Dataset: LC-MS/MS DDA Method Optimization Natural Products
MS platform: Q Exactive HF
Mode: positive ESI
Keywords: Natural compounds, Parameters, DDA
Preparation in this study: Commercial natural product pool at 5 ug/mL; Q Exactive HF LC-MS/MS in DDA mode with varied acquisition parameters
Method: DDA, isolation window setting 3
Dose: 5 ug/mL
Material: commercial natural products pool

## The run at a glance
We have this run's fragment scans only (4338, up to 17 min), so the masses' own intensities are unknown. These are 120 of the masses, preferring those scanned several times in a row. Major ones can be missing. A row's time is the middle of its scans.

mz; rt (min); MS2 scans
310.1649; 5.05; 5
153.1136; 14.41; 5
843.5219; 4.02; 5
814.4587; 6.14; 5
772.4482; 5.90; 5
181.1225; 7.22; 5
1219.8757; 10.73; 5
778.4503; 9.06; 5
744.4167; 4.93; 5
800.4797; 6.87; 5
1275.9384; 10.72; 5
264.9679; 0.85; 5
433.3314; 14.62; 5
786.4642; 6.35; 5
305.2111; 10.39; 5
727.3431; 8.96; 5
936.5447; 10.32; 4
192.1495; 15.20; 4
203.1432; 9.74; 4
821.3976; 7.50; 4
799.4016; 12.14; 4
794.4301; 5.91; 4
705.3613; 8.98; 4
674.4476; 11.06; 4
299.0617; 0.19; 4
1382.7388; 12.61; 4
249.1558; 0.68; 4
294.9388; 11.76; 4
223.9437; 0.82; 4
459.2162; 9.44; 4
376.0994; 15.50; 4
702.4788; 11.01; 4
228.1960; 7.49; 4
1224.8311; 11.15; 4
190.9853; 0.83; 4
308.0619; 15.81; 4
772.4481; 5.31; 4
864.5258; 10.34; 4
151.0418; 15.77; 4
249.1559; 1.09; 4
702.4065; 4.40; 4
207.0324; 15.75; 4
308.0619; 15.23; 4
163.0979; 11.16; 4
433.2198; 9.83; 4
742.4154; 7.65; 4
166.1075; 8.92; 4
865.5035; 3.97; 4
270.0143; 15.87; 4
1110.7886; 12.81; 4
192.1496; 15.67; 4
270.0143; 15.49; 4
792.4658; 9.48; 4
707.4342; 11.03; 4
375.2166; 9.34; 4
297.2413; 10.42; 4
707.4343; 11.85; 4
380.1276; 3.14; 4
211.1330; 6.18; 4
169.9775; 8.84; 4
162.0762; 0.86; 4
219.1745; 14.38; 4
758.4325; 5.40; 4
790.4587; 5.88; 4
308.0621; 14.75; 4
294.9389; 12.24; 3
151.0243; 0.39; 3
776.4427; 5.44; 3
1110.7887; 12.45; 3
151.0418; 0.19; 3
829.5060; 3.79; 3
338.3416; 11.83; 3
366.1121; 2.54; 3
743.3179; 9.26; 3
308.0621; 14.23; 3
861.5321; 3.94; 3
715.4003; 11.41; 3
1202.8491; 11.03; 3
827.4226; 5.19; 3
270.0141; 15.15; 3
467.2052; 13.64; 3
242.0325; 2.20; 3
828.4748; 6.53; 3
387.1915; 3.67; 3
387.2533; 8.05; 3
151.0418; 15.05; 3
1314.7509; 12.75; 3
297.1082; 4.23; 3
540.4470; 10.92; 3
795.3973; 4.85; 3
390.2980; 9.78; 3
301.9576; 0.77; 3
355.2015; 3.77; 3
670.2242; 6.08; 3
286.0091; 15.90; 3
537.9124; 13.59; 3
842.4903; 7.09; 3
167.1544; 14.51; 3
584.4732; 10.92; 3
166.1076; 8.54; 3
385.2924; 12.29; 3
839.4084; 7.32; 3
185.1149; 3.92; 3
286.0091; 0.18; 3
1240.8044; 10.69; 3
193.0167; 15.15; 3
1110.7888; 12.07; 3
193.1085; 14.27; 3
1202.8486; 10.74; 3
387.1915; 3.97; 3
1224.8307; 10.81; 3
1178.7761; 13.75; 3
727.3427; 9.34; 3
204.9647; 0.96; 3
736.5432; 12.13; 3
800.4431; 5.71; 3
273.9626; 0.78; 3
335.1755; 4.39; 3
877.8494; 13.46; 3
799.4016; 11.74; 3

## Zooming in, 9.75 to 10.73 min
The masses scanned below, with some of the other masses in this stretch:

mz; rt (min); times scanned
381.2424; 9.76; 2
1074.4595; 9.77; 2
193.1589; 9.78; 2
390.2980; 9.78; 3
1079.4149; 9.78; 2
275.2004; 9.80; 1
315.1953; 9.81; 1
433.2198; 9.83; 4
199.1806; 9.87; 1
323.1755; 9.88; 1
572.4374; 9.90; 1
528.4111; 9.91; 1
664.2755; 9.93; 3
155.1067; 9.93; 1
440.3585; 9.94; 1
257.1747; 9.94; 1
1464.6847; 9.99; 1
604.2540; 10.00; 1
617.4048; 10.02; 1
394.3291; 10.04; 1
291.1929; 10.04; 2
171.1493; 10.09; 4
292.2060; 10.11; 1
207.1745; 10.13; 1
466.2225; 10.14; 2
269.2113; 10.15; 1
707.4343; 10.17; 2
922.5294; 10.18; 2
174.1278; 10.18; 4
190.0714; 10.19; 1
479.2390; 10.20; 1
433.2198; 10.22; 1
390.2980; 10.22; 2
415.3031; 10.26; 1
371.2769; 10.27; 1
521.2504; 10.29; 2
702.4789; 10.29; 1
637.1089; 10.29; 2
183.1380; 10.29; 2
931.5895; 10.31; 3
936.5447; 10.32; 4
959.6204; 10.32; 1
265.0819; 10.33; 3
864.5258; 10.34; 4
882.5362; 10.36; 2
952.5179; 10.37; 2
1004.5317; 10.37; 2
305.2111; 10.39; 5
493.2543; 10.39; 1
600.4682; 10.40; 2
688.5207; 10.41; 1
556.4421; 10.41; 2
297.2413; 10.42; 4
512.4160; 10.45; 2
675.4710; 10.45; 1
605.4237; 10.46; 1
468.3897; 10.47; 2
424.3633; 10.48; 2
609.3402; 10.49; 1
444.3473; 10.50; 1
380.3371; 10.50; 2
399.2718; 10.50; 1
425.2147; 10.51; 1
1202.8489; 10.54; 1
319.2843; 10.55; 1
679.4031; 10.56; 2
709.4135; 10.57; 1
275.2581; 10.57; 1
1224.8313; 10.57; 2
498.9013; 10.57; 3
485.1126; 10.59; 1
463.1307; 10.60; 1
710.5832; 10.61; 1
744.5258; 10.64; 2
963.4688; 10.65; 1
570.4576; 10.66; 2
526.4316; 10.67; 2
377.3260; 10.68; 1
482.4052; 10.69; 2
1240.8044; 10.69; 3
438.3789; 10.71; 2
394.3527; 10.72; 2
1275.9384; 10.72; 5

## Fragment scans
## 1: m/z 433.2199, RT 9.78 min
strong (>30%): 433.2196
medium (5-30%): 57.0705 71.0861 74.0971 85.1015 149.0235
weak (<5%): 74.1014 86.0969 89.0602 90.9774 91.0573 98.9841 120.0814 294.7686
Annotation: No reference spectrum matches. Formula: undetermined. Small ions: 120.0814 C8H10N+, 89.0602 C4H9O2+, 86.0969 C5H12N+, 85.1015 C6H13+, 71.0861 C5H11+.

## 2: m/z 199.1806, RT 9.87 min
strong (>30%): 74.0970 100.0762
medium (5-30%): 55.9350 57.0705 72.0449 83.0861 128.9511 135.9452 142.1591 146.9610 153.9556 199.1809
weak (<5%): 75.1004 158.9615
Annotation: Peaks explained: 142.1591 C9H20N+, 100.0762 C5H10NO+, 83.0861 C6H11+, 74.0970 C4H12N+, 72.0449 C3H6NO+, 57.0705 C4H9+. Likely formula C11H22N2O ([M+H]+, ion C11H23N2O+). Class: Organic carbonic acids and derivatives.
Candidates for C11H22N2O [M+H]+, with the chance of each:
  3-cyclohexyl-1,1-diethylurea, CCN(CC)C(=O)NC1CCCCC1 20%
  none of these 80%

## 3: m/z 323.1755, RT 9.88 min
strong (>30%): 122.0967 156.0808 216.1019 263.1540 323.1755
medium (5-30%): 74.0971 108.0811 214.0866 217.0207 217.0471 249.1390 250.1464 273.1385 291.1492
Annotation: Composition C20H23N2O2+; not identified further.

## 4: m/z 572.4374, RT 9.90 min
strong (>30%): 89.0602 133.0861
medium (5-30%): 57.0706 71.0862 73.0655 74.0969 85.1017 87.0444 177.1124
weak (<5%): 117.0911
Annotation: Fragments: 133.0861 C6H13O3+, 89.0602 C4H9O2+, 85.1017 C6H13+, 71.0862 C5H11+. Composition C28H62NO10+; not identified further. Class: Organooxygen compounds.

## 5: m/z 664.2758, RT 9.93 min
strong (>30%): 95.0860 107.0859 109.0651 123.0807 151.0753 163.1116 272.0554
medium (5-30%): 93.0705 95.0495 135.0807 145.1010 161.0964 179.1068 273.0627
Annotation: Composition C36H42NO11+; not identified further.

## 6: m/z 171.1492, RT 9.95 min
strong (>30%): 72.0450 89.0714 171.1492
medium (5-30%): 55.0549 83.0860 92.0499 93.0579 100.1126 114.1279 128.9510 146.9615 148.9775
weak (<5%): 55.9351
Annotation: Assigned ions: 89.0714 C3H9N2O+, 83.0860 C6H11+, 72.0450 C3H6NO+. Likely formula C9H18N2O ([M+H]+, ion C9H19N2O+).
Candidates for C9H18N2O [M+H]+, with the chance of each:
  3-Cyclohexyl-1,1-dimethylurea, CN(C)C(=O)NC1CCCCC1 28%
  none of these 72%

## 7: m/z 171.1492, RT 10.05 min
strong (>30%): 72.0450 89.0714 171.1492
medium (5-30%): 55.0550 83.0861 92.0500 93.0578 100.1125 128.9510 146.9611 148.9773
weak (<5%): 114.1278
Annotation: Peaks explained: 89.0714 C3H9N2O+, 83.0861 C6H11+, 72.0450 C3H6NO+. Likely formula C9H18N2O ([M+H]+, ion C9H19N2O+).
Candidates for C9H18N2O [M+H]+, with the chance of each:
  3-Cyclohexyl-1,1-dimethylurea, CN(C)C(=O)NC1CCCCC1 28%
  none of these 72%

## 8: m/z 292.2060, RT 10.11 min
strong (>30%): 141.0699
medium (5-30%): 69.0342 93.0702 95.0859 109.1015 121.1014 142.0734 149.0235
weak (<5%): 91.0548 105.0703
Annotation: Fragment formulas: 141.0699 C11H9+, 93.0702 C7H9+. Composition C21H26N+; not identified further. Class: Naphthalenes.

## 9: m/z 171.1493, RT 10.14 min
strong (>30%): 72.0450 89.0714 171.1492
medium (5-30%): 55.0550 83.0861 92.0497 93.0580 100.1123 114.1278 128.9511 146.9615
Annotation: Likely formula C9H18N2O ([M+H]+, ion C9H19N2O+).
Candidates for C9H18N2O [M+H]+, with the chance of each:
  3-Cyclohexyl-1,1-dimethylurea, CN(C)C(=O)NC1CCCCC1 28%
  none of these 72%

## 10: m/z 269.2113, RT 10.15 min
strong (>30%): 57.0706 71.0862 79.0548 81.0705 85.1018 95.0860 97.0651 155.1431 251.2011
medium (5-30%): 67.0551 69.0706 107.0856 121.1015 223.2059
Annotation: Composition C16H29O3+; not identified further.

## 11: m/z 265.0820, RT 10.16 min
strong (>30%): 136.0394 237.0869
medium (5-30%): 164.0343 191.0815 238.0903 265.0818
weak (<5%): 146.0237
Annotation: Fragments: 237.0869 C11H13N2O4+, 191.0815 C10H11N2O2+, 164.0343 C8H6NO3+, 136.0394 C7H6NO2+. Composition C12H13N2O5+; not identified further.

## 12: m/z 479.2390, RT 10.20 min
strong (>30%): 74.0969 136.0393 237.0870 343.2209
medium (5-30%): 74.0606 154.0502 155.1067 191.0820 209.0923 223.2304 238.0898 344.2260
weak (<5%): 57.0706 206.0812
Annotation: Peaks explained: 237.0870 C11H13N2O4+, 191.0820 C10H11N2O2+, 154.0502 C7H8NO3+, 136.0393 C7H6NO2+, 74.0969 C4H12N+, 74.0606 C3H8NO+. Likely formula C24H34N2O8 ([M+H]+, ion C24H35N2O8+). Class: Carboxylic acids and derivatives.

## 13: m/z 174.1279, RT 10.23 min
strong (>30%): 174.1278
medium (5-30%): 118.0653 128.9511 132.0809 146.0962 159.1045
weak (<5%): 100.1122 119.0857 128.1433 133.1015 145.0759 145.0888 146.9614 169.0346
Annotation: Likely formula C12H15N ([M+H]+, ion C12H16N+).
Candidates for C12H15N [M+H]+, with the chance of each:
  2,2,4-Trimethyl-1,2-dihydroquinoline, CC1=CC(C)(C)Nc2ccccc21 18%
  none of these 82%

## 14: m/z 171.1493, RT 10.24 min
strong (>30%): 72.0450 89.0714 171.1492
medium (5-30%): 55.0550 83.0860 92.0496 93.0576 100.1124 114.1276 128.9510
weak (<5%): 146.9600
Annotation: Likely formula C9H18N2O ([M+H]+, ion C9H19N2O+).
Candidates for C9H18N2O [M+H]+, with the chance of each:
  3-Cyclohexyl-1,1-dimethylurea, CN(C)C(=O)NC1CCCCC1 28%
  none of these 72%

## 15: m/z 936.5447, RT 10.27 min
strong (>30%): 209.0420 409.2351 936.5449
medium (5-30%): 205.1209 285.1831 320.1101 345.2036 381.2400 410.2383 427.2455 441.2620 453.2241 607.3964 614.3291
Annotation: Composition C51H79NNaO13+; not identified further. Class: Peptidomimetics.

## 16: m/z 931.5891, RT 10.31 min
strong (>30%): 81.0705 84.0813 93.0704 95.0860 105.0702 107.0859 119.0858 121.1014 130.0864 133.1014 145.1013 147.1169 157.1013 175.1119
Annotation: [M+NH4]+ of C51H79NO13, probably Rapamycin, COC1CC2CCC(C)C(O)(O2)C(=O)C(=O)N2CCCCC2C(=O)OC(C(C)CC2CCC(O)C(OC)C2)CC(=O)C(C)C=C(C)C(O)C(OC)C(=O)C(C)CC(C)C=CC=CC=C1C. Class: Peptidomimetics.
Candidates for C51H79NO13 [M+NH4]+, with the chance of each:
  Rapamycin, COC1CC2CCC(C)C(O)(O2)C(=O)C(=O)N2CCCCC2C(=O)OC(C(C)CC2CCC(O)C(OC)C2)CC(=O)C(C)C=C(C)C(O)C(OC)C(=O)C(C)CC(C)C=CC=CC=C1C 78%
  Seco Rapamycin, COC(CC1CCC(C)C(O)(C(=O)C(=O)N2CCCCC2C(=O)O)O1)C(C)=CC=CC=CC(C)CC(C)C(=O)C(OC)C(O)C(C)=CC(C)C(=O)C=CC(C)CC1CCC(O)C(OC)C1 4%
  none of these 18%

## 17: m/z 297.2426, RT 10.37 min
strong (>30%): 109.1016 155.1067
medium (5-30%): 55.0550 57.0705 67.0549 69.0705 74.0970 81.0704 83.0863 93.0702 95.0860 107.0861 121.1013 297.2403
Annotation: Composition C18H33O3+; not identified further.

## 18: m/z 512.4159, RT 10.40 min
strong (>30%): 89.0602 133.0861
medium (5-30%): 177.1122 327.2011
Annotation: Likely formula C26H54O8 ([M+NH4]+, ion C26H58NO8+). Class: Organooxygen compounds.
Candidates for C26H54O8 [M+NH4]+, with the chance of each:
  Dodecylheptaglycol, CCCCCCCCCCCCOCCOCCOCCOCCOCCOCCOCCO 32%
  CCCCCCCCCCC(C)OCCOCCOCCOCCOCCOCCOCCO (in silico) 4%
  none of these 64%

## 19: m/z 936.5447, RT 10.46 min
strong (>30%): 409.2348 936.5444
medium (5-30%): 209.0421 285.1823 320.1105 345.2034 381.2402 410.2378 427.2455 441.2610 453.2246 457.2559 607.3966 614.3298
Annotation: Comes out with scan 16, and the two masses fit one molecule, C51H79NO13, as [M+NH4]+ there and [M+Na]+ here. So this ion is probably C51H79NNaO13+.

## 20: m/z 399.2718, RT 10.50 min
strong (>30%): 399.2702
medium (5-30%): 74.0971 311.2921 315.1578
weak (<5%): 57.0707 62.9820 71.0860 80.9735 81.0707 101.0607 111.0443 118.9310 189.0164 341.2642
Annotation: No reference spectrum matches. Formula: undetermined. Small ions: 111.0443 C6H7O2+, 71.0860 C5H11+.

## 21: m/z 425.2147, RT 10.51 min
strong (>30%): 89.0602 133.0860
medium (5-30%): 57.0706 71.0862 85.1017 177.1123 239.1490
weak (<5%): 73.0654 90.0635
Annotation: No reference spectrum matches. Formula candidates: C20H34NaO8+, score 0.13. Small ions: 133.0860 C6H13O3+, 89.0602 C4H9O2+, 85.1017 C6H13+.

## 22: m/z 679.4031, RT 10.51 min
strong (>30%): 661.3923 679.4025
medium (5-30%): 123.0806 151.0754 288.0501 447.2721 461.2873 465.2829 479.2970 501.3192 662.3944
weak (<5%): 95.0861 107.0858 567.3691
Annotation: Peaks explained: 661.3923 C35H58NaO10+, 465.2829 C24H42NaO7+, 461.2873 C25H42NaO6+. Likely formula C35H60O11 ([M+Na]+, ion C35H60NaO11+). Class: Fatty Acyls.

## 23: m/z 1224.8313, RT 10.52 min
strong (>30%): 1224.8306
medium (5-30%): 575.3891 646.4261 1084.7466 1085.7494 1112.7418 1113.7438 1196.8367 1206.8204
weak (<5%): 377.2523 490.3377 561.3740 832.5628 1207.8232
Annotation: Likely formula C62H111N11O12 ([M+Na]+, ion C62H111N11NaO12+).
Candidates for C62H111N11O12 [M+Na]+, with the chance of each:
  CC=CCC(C)C(O)C1C(=O)NC(CC)C(=O)N(C)CC(=O)N(C)C(CC(C)C)C(=O)NC(C(C)C)C(=O)N(C)C(CC(C)C)C(=O)NC(C)C(=O)N(C)CC(=O)N(C)C(CC(C)C)C(=O)N(C)C(CC(C)C)C(=O)N(C)C(C(C)C)C(=O)N1C 8%
  CC=CCC(C)C(O)C1C(=O)NC(CC)C(=O)N(C)CC(=O)N(C)C(C)C(=O)NC(C(C)C)C(=O)N(C)C(CC(C)C)C(=O)NC(CC(C)C)C(=O)NC(C)C(=O)N(C)C(CC(C)C)C(=O)N(C)C(CC(C)C)C(=O)N(C)C(C(C)C)C(=O)N1C 5%
  CC=CCC(C)C(O)C1C(=O)NC(CC)C(=O)N(C)CC(=O)N(C)C(C(C)CC)C(=O)NC(C(C)C)C(=O)N(C)C(CC(C)C)C(=O)NC(C)C(=O)NC(C)C(=O)N(C)C(CC(C)C)C(=O)N(C)C(CC(C)C)C(=O)N(C)C(C(C)C)C(=O)N1C 5%
  CC=CCC(C)C(O)C1C(=O)NC(CC)C(=O)N(C)CC(=O)N(CC)C(C(C)C)C(=O)NC(C(C)C)C(=O)N(C)C(CC(C)C)C(=O)NC(C)C(=O)NC(C)C(=O)N(C)C(CC(C)C)C(=O)N(C)C(CC(C)C)C(=O)N(C)C(C(C)C)C(=O)N1C 5%
  none of these 77%

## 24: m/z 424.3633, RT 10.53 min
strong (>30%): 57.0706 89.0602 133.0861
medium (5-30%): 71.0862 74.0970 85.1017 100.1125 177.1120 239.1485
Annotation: [M+NH4]+ of C22H46O6; a weak lead is Laureth-5, CCCCCCCCCCCCOCCOCCOCCOCCOCCO or something close to it. Class: Organooxygen compounds.

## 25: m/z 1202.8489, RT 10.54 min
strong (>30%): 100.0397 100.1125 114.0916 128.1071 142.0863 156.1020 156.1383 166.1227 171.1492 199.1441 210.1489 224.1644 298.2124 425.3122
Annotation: Elutes with scan 23, and the two masses fit one molecule, C62H111N11O12, as [M+Na]+ there and [M+H]+ here. The ion is then C62H112N11O12+.

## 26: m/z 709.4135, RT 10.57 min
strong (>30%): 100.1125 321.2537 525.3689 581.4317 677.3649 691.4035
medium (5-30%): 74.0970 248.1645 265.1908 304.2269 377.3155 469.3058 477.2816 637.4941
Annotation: Best ion formula, uncertain: C36H62NaO12+. A better scan would help confirm this.

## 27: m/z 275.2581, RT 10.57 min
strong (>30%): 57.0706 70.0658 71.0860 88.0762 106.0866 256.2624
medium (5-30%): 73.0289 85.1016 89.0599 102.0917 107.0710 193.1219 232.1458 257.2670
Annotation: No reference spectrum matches. Formula: undetermined. Small ions: 89.0599 C4H9O2+, 85.1016 C6H13+, 73.0289 C3H5O2+, 71.0860 C5H11+.

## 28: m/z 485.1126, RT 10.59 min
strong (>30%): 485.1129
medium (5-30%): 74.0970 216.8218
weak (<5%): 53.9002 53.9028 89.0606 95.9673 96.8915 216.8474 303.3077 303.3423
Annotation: Best ion formula, uncertain: C23H21F3N2NaO3S+. Another ion of the same compound would help confirm this.

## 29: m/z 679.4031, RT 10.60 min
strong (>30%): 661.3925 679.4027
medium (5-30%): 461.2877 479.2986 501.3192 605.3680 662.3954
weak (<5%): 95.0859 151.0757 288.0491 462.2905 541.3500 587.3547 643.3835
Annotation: Likely formula C35H60O11 ([M+Na]+, ion C35H60NaO11+). Class: Fatty Acyls.

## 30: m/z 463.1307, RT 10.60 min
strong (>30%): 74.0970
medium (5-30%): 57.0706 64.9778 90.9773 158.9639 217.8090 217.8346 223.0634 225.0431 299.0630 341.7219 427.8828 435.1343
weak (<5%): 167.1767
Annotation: Likely siloxane background ion.

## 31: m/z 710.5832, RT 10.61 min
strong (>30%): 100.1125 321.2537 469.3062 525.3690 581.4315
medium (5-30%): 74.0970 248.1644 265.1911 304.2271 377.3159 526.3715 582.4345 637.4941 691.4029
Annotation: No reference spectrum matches. Formula: undetermined. Small ions: 100.1125 C6H14N+, 74.0970 C4H12N+.

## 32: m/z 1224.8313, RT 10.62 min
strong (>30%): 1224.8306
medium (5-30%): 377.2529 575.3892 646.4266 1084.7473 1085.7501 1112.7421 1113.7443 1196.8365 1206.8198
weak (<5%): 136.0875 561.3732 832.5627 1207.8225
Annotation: Likely formula C62H111N11O12 ([M+Na]+, ion C62H111N11NaO12+).

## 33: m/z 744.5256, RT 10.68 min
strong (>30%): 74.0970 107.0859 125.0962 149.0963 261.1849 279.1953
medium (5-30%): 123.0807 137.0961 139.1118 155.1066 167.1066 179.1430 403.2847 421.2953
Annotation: Composition C40H74NO11+; not identified further.

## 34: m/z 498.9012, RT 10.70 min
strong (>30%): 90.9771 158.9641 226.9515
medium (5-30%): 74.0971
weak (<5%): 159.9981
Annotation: Likely salt cluster ion.

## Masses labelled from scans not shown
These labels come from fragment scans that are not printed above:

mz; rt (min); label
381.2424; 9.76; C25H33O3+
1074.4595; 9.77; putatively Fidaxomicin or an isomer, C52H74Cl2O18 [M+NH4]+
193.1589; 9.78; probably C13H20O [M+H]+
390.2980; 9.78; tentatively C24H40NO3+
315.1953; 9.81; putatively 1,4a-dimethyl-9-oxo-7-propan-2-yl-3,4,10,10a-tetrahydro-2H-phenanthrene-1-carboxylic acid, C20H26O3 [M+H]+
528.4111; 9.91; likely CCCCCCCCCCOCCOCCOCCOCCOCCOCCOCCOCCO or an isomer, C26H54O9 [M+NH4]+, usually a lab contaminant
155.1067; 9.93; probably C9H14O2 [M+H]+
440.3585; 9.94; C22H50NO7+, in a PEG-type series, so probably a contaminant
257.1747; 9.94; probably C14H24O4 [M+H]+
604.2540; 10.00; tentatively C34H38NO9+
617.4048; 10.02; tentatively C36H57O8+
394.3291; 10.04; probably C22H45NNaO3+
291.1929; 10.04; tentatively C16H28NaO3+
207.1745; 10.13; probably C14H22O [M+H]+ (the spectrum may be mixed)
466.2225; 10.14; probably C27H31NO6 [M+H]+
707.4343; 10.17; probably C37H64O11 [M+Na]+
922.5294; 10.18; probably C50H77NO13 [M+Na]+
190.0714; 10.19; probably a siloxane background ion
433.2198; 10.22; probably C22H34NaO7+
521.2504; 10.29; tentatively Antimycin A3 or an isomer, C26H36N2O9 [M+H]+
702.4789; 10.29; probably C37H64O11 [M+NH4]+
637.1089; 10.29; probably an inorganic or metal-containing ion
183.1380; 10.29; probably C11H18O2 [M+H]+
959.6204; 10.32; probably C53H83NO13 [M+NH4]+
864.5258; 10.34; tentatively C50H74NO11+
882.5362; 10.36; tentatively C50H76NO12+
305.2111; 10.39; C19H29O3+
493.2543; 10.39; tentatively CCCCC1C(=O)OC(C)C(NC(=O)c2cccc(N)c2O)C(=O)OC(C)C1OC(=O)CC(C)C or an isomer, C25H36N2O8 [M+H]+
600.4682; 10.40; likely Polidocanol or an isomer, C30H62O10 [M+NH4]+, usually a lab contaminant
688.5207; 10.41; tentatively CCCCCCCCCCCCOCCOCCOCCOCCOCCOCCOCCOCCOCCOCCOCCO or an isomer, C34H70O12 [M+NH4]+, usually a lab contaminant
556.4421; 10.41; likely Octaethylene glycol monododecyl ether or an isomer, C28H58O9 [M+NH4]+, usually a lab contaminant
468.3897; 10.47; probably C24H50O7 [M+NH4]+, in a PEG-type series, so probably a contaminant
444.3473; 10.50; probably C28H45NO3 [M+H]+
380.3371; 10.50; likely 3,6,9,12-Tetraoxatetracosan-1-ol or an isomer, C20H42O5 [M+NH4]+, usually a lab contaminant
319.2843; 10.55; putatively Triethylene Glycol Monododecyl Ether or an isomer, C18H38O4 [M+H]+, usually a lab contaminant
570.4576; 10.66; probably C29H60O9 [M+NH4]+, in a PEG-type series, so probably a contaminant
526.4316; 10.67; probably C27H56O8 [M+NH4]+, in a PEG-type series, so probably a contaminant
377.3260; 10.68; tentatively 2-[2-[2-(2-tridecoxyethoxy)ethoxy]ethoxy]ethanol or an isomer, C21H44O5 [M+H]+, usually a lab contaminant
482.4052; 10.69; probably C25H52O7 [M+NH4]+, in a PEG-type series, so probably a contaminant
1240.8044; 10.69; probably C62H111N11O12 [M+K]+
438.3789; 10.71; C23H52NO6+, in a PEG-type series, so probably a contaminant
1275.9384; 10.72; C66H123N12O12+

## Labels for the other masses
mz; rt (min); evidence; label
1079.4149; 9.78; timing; probably [M+Na]+ of the molecule that gives 1074.4595 (putatively Fidaxomicin or an isomer)
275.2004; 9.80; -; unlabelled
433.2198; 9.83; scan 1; unlabelled
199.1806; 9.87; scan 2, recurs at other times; probably C11H22N2O [M+H]+ (perhaps background, or a peak's tail)
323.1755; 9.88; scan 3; C20H23N2O2+
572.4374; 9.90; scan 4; C28H62NO10+, in a PEG-type series, so probably a contaminant
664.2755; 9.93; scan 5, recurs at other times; C36H42NO11+ (perhaps background, or a peak's tail)
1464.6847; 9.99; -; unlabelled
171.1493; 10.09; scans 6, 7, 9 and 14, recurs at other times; probably C9H18N2O [M+H]+ (perhaps background, or a peak's tail)
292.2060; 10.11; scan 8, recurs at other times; C21H26N+ (perhaps background, or a peak's tail)
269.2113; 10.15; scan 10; C16H29O3+
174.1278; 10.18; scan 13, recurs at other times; probably C12H15N [M+H]+ (perhaps background, or a peak's tail)
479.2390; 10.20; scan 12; probably C24H34N2O8 [M+H]+
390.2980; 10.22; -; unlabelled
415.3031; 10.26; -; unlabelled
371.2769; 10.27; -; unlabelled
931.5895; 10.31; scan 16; likely Rapamycin, C51H79NO13 [M+NH4]+
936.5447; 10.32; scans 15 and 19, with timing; probably [M+Na]+ of the molecule that gives 931.5895 (likely Rapamycin)
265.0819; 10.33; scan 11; C12H13N2O5+
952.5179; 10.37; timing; probably [M+K]+ of the molecule that gives 931.5895 (likely Rapamycin)
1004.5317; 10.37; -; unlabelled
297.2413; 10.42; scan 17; C18H33O3+
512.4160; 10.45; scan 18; probably C26H54O8 [M+NH4]+, in a PEG-type series, so probably a contaminant
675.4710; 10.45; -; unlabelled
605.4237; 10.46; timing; probably [M+Na]+ of the molecule that gives 600.4682 (likely Polidocanol or an isomer), usually a lab contaminant
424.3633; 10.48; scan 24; tentatively Laureth-5 or an isomer, C22H46O6 [M+NH4]+, usually a lab contaminant
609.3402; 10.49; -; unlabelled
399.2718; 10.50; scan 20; unlabelled
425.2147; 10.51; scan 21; unlabelled
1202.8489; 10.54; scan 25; probably C62H111N11O12 [M+H]+
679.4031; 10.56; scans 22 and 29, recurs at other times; probably C35H60O11 [M+Na]+ (perhaps background, or a peak's tail)
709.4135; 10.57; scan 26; tentatively C36H62NaO12+
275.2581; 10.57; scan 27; unlabelled
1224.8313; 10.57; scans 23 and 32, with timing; probably [M+Na]+ of the molecule that gives 1202.8489 (C62H111N11O12)
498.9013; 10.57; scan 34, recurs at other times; probably a salt cluster ion (perhaps background, or a peak's tail)
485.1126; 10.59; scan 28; tentatively C23H21F3N2NaO3S+
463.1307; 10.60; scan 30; probably a siloxane background ion
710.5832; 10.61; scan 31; unlabelled
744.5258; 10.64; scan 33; C40H74NO11+
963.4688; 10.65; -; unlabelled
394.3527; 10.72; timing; probably [M+NH4]+ of the molecule that gives 377.3260 (C21H44O5), usually a lab contaminant

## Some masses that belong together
- At 9.77 min, 2 masses probably come from one molecule, putatively Fidaxomicin or an isomer (C52H74Cl2O18): 1074.4595 [M+NH4]+ and 1079.4149 [M+Na]+.
- At 10.31 min, 3 masses probably come from one molecule, likely Rapamycin (C51H79NO13): 931.5895 [M+NH4]+, 936.5447 [M+Na]+ and 952.5179 [M+K]+.
- At 10.40 min, 2 masses probably come from one molecule, likely Polidocanol or an isomer (C30H62O10), usually a lab contaminant: 600.4682 [M+NH4]+ and 605.4237 [M+Na]+.
- At 10.54 min, 2 masses probably come from one molecule, C62H111N11O12: 1202.8489 [M+H]+ and 1224.8313 [M+Na]+.
- At 10.68 min, 2 masses probably come from one molecule, tentatively 2-[2-[2-(2-tridecoxyethoxy)ethoxy]ethoxy]ethanol or an isomer (C21H44O5), usually a lab contaminant: 377.3260 [M+H]+ and 394.3527 [M+NH4]+.